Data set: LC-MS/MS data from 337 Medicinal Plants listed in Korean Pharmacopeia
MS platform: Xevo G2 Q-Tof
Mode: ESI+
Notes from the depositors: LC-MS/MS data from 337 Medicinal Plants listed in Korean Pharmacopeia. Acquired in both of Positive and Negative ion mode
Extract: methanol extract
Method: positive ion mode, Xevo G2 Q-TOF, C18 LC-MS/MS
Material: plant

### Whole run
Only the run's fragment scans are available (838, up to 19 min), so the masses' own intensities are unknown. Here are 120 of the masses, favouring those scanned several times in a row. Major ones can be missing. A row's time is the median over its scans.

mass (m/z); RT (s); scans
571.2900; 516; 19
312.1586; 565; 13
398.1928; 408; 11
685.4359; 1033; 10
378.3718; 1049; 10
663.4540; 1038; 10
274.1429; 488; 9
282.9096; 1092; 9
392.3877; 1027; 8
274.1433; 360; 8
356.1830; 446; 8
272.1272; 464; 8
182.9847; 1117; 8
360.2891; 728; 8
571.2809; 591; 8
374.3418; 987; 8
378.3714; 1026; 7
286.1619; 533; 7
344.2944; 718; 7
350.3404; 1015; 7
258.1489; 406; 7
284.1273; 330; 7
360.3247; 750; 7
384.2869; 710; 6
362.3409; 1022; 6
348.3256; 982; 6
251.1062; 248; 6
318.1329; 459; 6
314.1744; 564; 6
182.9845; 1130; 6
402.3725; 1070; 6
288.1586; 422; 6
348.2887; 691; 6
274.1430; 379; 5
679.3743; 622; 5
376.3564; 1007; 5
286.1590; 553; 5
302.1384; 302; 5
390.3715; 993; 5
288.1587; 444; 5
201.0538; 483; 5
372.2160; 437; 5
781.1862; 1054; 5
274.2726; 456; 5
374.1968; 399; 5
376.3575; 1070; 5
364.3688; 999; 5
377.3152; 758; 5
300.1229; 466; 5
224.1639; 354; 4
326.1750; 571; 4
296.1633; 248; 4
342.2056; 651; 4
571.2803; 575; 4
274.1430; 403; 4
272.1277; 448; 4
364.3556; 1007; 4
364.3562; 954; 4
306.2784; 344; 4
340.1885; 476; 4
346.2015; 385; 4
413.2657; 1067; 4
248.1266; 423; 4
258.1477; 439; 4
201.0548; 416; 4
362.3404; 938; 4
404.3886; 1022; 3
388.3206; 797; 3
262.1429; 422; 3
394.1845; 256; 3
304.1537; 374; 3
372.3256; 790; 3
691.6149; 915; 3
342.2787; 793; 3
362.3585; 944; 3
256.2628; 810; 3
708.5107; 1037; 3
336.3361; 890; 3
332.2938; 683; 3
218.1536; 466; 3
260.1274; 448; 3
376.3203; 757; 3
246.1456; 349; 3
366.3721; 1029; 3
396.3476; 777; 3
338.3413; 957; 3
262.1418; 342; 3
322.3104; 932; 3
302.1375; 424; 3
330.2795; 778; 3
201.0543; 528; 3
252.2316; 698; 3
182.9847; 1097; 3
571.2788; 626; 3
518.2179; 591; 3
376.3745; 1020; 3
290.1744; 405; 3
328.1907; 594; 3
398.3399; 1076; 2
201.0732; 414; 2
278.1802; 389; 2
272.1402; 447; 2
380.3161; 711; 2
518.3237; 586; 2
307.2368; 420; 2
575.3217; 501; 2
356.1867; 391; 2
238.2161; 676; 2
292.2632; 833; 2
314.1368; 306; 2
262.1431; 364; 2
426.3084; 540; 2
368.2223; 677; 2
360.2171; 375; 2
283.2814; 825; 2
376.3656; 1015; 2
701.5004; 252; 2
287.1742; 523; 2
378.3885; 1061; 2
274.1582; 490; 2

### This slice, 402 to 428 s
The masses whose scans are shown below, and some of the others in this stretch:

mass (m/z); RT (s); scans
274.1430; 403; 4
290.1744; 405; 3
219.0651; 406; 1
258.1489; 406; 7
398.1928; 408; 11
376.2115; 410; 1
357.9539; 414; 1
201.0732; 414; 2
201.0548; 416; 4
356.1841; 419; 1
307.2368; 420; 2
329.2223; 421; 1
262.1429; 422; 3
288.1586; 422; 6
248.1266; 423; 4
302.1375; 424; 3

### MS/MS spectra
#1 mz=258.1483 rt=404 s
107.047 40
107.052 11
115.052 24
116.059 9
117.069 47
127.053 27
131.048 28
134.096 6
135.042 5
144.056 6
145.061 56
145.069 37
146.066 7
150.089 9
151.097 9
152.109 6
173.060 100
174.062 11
Ion formula C16H20NO2+; adduct and structure open. A better scan would help confirm this.

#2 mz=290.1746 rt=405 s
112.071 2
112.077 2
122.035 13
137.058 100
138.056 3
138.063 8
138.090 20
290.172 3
Ion formula C17H24NO3+; adduct and structure open. Estimated probability 0.99. Likely class: Phenols.
Fragment ions:
  137.058 C8H9O2+
  138.090 C8H12NO+
  290.172 C17H24NO3+ precursor

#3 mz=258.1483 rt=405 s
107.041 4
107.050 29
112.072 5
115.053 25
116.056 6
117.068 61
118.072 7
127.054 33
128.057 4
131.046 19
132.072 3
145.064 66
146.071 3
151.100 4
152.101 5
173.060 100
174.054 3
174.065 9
Ion formula C16H20NO2+; adduct and structure open. Estimated probability 1.00.
Fragment ions:
  107.050 C7H7O+
  115.053 C9H7+
  127.054 C10H7+
  145.064 C10H9O+
  173.060 C11H9O2+

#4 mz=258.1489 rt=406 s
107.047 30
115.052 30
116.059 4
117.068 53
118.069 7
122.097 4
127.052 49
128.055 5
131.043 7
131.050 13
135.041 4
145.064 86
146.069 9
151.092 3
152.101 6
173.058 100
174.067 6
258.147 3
Ion formula C16H20NO2+; adduct and structure open. Estimated probability 0.98.
Fragment ions:
  107.047 C7H7O+
  115.052 C9H7+
  117.068 C9H9+
  122.097 C8H12N+
  145.064 C10H9O+
  173.058 C11H9O2+
  258.147 C16H20NO2+ precursor

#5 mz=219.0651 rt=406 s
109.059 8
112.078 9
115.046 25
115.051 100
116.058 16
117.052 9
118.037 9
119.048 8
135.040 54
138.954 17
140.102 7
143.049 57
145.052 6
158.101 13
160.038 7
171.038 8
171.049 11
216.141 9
Likely formula C12H10O4 ([M+H]+, ion C12H11O4+). Some main peaks are unassigned, so the spectrum may be mixed.

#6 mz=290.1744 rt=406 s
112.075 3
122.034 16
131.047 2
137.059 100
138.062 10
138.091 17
Ion formula C17H24NO3+; adduct and structure open. Estimated probability 0.99. Likely class: Phenols.
Fragment ions:
  137.059 C8H9O2+
  138.091 C8H12NO+

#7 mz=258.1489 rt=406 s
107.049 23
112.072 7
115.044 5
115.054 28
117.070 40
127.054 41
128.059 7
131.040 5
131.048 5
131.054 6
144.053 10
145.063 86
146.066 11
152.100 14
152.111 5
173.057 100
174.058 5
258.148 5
Ion formula C16H20NO2+; adduct and structure open. Estimated probability 0.98.
Fragment ions:
  107.049 C7H7O+
  115.054 C9H7+
  117.070 C9H9+
  127.054 C10H7+
  131.048 C9H7O+
  145.063 C10H9O+
  258.148 C16H20NO2+ precursor

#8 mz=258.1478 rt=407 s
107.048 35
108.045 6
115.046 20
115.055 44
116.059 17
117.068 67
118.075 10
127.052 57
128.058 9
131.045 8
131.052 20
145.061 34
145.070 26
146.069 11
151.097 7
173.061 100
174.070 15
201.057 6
Ion formula C16H20NO2+; adduct and structure open. A better scan would help confirm this.

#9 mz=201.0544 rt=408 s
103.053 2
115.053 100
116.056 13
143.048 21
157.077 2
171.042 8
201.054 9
Ion formula C12H9O3+; adduct and structure open. Estimated probability 1.00. Likely class: Benzodioxoles.
Fragment ions:
  115.053 C9H7+
  143.048 C10H7O+
  171.042 C11H7O2+
  201.054 C12H9O3+ precursor

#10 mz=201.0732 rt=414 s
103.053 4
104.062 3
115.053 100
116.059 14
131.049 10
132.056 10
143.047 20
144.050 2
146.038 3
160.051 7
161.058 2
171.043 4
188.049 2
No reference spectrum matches. Ranked ion formulas (unconfirmed): C13H13S+ 0.17.

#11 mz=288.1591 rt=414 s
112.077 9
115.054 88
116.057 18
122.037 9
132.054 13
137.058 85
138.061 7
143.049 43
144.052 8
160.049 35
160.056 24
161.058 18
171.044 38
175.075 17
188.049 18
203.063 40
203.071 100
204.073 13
Ion formula C17H22NO3+; adduct and structure open. Estimated probability 1.00. Likely class: Phenols.
Fragment ions:
  115.054 C9H7+
  137.058 C8H9O2+
  143.049 C10H7O+
  161.058 C10H9O2+
  171.044 C11H7O2+
  175.075 C11H11O2+

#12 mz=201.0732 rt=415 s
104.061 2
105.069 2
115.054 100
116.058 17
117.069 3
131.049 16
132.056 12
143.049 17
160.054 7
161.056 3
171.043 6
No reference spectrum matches. Ranked ion formulas (unconfirmed): C13H13S+ 0.15. Small ions: 115.054 C9H7+.

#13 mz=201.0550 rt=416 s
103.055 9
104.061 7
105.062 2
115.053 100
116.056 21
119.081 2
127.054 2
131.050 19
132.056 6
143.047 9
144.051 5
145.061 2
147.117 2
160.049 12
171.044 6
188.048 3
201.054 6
Ion formula probably C12H9O3+. Possibly formed in the source. Estimated probability 0.90.
Fragment ions:
  103.055 C8H7+
  115.053 C9H7+
  143.047 C10H7O+
  171.044 C11H7O2+
  201.054 C12H9O3+ precursor

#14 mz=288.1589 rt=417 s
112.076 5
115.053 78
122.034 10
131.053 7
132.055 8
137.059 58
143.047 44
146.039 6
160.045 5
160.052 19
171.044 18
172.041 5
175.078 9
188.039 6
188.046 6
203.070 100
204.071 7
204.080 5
Ion formula C17H22NO3+; adduct and structure open. Estimated probability 1.00. Likely class: Phenols.
Fragment ions:
  112.076 C6H10NO+
  115.053 C9H7+
  137.059 C8H9O2+
  143.047 C10H7O+
  171.044 C11H7O2+
  203.070 C12H11O3+
  204.080 C15H10N+

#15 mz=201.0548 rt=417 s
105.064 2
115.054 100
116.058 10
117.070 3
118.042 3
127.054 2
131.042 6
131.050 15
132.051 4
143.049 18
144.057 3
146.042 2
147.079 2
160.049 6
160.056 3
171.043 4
Ion formula C12H9O3+; adduct and structure open. Estimated probability 1.00. Likely class: Benzodioxoles. Possibly formed in the source.
Fragment ions:
  115.054 C9H7+
  131.050 C9H7O+
  143.049 C10H7O+

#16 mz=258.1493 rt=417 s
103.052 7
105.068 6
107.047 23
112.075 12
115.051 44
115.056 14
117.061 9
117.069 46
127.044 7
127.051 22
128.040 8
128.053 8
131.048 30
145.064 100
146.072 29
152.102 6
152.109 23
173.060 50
Likely formula C16H19NO2 ([M+H]+, ion C16H20NO2+). A better scan would help confirm this. Estimated probability 0.76.
Fragment ions:
  105.068 C8H9+
  112.075 C6H10NO+
  117.069 C9H9+
  131.048 C9H7O+
  145.064 C10H9O+
Possible structures for C16H19NO2 [M+H]+ (probability):
  Coumaperine, O=C(C=CC=Cc1ccc(O)cc1)N1CCCCC1 (30%)
  something else (70%)

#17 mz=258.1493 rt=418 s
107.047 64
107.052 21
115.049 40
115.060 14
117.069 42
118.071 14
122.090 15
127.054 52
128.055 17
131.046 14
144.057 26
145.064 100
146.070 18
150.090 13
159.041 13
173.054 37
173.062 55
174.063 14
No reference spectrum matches. No confident formula. Small ions: 127.054 C10H7+.

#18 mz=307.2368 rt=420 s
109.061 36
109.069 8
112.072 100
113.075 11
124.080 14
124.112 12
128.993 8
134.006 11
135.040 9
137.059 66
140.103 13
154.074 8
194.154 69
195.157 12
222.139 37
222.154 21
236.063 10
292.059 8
Ion formula probably C18H31N2O2+. Some main peaks are unassigned, so the spectrum may be mixed.

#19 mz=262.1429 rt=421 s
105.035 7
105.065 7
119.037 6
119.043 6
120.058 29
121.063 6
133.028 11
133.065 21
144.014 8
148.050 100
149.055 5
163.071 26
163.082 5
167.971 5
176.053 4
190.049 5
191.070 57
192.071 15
Ion formula C15H20NO3+; adduct and structure open. Estimated probability 0.99. Likely class: Cinnamic acids and derivatives.
Fragment ions:
  133.028 C8H5O2+
  133.065 C9H9O+
  190.049 C10H8NO3+
  191.070 C11H11O3+

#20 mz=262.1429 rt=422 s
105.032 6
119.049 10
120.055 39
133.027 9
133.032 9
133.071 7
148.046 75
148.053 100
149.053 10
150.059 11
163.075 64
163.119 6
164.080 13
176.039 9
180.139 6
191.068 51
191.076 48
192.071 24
Ion formula C15H20NO3+; adduct and structure open.

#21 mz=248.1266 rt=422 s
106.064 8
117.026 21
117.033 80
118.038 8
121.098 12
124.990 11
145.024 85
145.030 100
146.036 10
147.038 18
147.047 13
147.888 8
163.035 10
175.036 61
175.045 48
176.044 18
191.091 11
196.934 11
Likely formula C14H17NO3 ([M+H]+, ion C14H18NO3+). Some main peaks are unassigned, so the spectrum may be mixed.

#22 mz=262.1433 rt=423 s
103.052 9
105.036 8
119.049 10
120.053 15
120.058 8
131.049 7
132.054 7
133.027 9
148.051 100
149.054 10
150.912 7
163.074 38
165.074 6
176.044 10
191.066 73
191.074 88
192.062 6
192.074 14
Ion formula C15H20NO3+; adduct and structure open.

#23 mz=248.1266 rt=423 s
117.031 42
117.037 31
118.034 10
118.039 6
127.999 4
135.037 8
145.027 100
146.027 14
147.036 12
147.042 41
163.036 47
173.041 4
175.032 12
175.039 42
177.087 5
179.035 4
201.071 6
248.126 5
Ion formula C14H18NO3+; adduct and structure open. Estimated probability 0.92.
Fragment ions:
  145.027 C9H5O2+
  147.042 C9H7O2+
  175.039 C10H7O3+
  248.126 C14H18NO3+ precursor

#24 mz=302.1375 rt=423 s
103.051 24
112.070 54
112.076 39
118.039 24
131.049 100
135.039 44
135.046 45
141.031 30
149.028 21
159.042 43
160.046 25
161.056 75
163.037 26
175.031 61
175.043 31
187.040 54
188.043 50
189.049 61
Tentatively O=C(C1OC1C=Cc1ccc2c(c1)OCO2)N1CCCCC1 or a related isomer (C17H19NO4, [M+H]+). Some main peaks are unassigned, so the spectrum may be mixed.

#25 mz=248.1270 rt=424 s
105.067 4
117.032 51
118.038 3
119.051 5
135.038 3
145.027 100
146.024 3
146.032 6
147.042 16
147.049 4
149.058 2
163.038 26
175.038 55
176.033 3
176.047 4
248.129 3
Ion formula C14H18NO3+; adduct and structure open. Estimated probability 1.00.
Fragment ions:
  117.032 C8H5O+
  145.027 C9H5O2+
  147.042 C9H7O2+
  163.038 C9H7O3+
  175.038 C10H7O3+
  248.129 C14H18NO3+ precursor

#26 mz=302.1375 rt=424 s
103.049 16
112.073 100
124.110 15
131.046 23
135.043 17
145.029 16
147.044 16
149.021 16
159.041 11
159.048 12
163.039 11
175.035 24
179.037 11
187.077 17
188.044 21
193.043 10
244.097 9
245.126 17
Ion formula probably C17H20NO4+.

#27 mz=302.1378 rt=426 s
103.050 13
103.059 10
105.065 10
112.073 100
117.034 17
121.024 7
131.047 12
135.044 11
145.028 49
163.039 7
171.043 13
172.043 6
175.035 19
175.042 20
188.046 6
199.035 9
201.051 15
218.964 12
Ion formula C17H20NO4+; adduct and structure open.

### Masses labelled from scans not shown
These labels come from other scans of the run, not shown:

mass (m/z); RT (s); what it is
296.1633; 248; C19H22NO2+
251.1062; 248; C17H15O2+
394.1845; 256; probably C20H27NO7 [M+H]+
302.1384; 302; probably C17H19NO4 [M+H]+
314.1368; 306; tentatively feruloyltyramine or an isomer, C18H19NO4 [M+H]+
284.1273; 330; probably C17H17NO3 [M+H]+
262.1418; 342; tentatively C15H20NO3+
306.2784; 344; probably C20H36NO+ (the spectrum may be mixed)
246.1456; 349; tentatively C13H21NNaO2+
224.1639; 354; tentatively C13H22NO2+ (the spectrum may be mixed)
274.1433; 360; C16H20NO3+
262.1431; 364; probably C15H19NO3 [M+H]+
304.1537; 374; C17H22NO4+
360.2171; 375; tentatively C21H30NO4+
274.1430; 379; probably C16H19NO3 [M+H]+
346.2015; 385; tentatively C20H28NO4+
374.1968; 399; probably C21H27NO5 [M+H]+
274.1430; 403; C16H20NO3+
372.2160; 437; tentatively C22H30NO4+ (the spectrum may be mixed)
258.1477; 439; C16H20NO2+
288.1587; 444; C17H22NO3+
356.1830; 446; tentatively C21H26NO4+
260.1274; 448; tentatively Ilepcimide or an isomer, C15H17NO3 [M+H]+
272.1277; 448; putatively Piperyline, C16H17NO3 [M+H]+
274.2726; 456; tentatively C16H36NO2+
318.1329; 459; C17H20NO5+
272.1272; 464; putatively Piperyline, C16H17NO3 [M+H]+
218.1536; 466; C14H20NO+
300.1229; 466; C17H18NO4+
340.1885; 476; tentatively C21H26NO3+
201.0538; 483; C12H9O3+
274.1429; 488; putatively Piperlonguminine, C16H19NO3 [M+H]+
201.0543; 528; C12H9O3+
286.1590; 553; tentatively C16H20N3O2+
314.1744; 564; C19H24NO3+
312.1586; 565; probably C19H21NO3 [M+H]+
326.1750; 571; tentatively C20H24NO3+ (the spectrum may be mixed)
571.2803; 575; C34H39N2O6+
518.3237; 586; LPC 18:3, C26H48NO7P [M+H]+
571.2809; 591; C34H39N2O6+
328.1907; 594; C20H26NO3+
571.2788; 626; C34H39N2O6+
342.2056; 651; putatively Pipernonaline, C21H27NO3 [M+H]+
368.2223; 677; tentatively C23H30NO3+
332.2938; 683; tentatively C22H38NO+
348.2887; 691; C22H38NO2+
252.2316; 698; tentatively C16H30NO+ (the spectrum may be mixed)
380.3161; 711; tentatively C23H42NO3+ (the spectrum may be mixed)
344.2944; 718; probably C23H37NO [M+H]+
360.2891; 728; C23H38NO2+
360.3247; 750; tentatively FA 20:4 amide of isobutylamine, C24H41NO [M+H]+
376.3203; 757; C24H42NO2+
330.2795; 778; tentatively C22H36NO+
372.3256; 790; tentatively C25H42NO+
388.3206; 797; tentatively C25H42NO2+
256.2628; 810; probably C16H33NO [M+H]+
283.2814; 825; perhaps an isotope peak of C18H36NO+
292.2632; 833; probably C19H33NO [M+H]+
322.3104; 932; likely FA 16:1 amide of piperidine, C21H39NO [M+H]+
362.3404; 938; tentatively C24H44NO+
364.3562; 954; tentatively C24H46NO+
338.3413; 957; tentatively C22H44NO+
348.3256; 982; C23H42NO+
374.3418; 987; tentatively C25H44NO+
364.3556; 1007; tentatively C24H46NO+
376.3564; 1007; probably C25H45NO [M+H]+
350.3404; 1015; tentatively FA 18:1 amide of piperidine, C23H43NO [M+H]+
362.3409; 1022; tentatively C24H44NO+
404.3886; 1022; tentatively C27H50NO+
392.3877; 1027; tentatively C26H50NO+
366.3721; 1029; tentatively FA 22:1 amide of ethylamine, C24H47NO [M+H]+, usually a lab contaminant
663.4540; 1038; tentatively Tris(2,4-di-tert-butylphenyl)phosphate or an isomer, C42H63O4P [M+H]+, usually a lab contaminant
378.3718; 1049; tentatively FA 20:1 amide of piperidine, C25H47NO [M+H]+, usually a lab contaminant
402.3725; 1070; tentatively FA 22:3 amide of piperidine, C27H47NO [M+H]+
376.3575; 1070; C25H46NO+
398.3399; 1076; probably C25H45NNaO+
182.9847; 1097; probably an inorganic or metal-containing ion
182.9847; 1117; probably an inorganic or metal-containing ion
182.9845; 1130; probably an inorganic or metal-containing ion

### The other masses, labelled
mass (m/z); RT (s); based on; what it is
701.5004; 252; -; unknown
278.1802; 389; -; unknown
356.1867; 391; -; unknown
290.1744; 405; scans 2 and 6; C17H24NO3+
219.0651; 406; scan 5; probably C12H10O4 [M+H]+ (the spectrum may be mixed)
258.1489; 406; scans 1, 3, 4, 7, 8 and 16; probably C16H19NO2 [M+H]+
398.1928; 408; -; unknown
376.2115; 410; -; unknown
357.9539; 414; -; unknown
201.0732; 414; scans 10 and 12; unknown
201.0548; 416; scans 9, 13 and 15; C12H9O3+
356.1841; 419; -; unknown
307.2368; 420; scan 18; tentatively C18H31N2O2+ (the spectrum may be mixed)
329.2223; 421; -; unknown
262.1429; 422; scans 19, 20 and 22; C15H20NO3+
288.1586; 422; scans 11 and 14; C17H22NO3+
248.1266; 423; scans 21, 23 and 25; probably C14H17NO3 [M+H]+ (the spectrum may be mixed)
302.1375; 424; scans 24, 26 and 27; tentatively O=C(C1OC1C=Cc1ccc2c(c1)OCO2)N1CCCCC1 or an isomer, C17H19NO4 [M+H]+ (the spectrum may be mixed)
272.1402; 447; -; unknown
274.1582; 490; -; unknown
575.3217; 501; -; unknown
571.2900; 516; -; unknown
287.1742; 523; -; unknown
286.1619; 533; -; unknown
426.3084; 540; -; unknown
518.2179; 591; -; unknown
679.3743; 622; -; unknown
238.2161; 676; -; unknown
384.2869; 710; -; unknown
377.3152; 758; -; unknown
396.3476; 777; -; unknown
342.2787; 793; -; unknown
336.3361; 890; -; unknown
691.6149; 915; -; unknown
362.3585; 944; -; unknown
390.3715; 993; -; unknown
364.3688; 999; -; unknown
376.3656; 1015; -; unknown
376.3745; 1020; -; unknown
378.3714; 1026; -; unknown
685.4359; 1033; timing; probably [M+Na]+ of the molecule that gives 663.4540 (tentatively Tris(2,4-di-tert-butylphenyl)phosphate or an isomer), usually a lab contaminant
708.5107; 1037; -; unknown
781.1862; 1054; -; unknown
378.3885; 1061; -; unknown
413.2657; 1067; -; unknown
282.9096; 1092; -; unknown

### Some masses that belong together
- At 1038 s, 2 masses probably come from one molecule, tentatively Tris(2,4-di-tert-butylphenyl)phosphate or an isomer (C42H63O4P), usually a lab contaminant: 663.4540 [M+H]+ and 685.4359 [M+Na]+.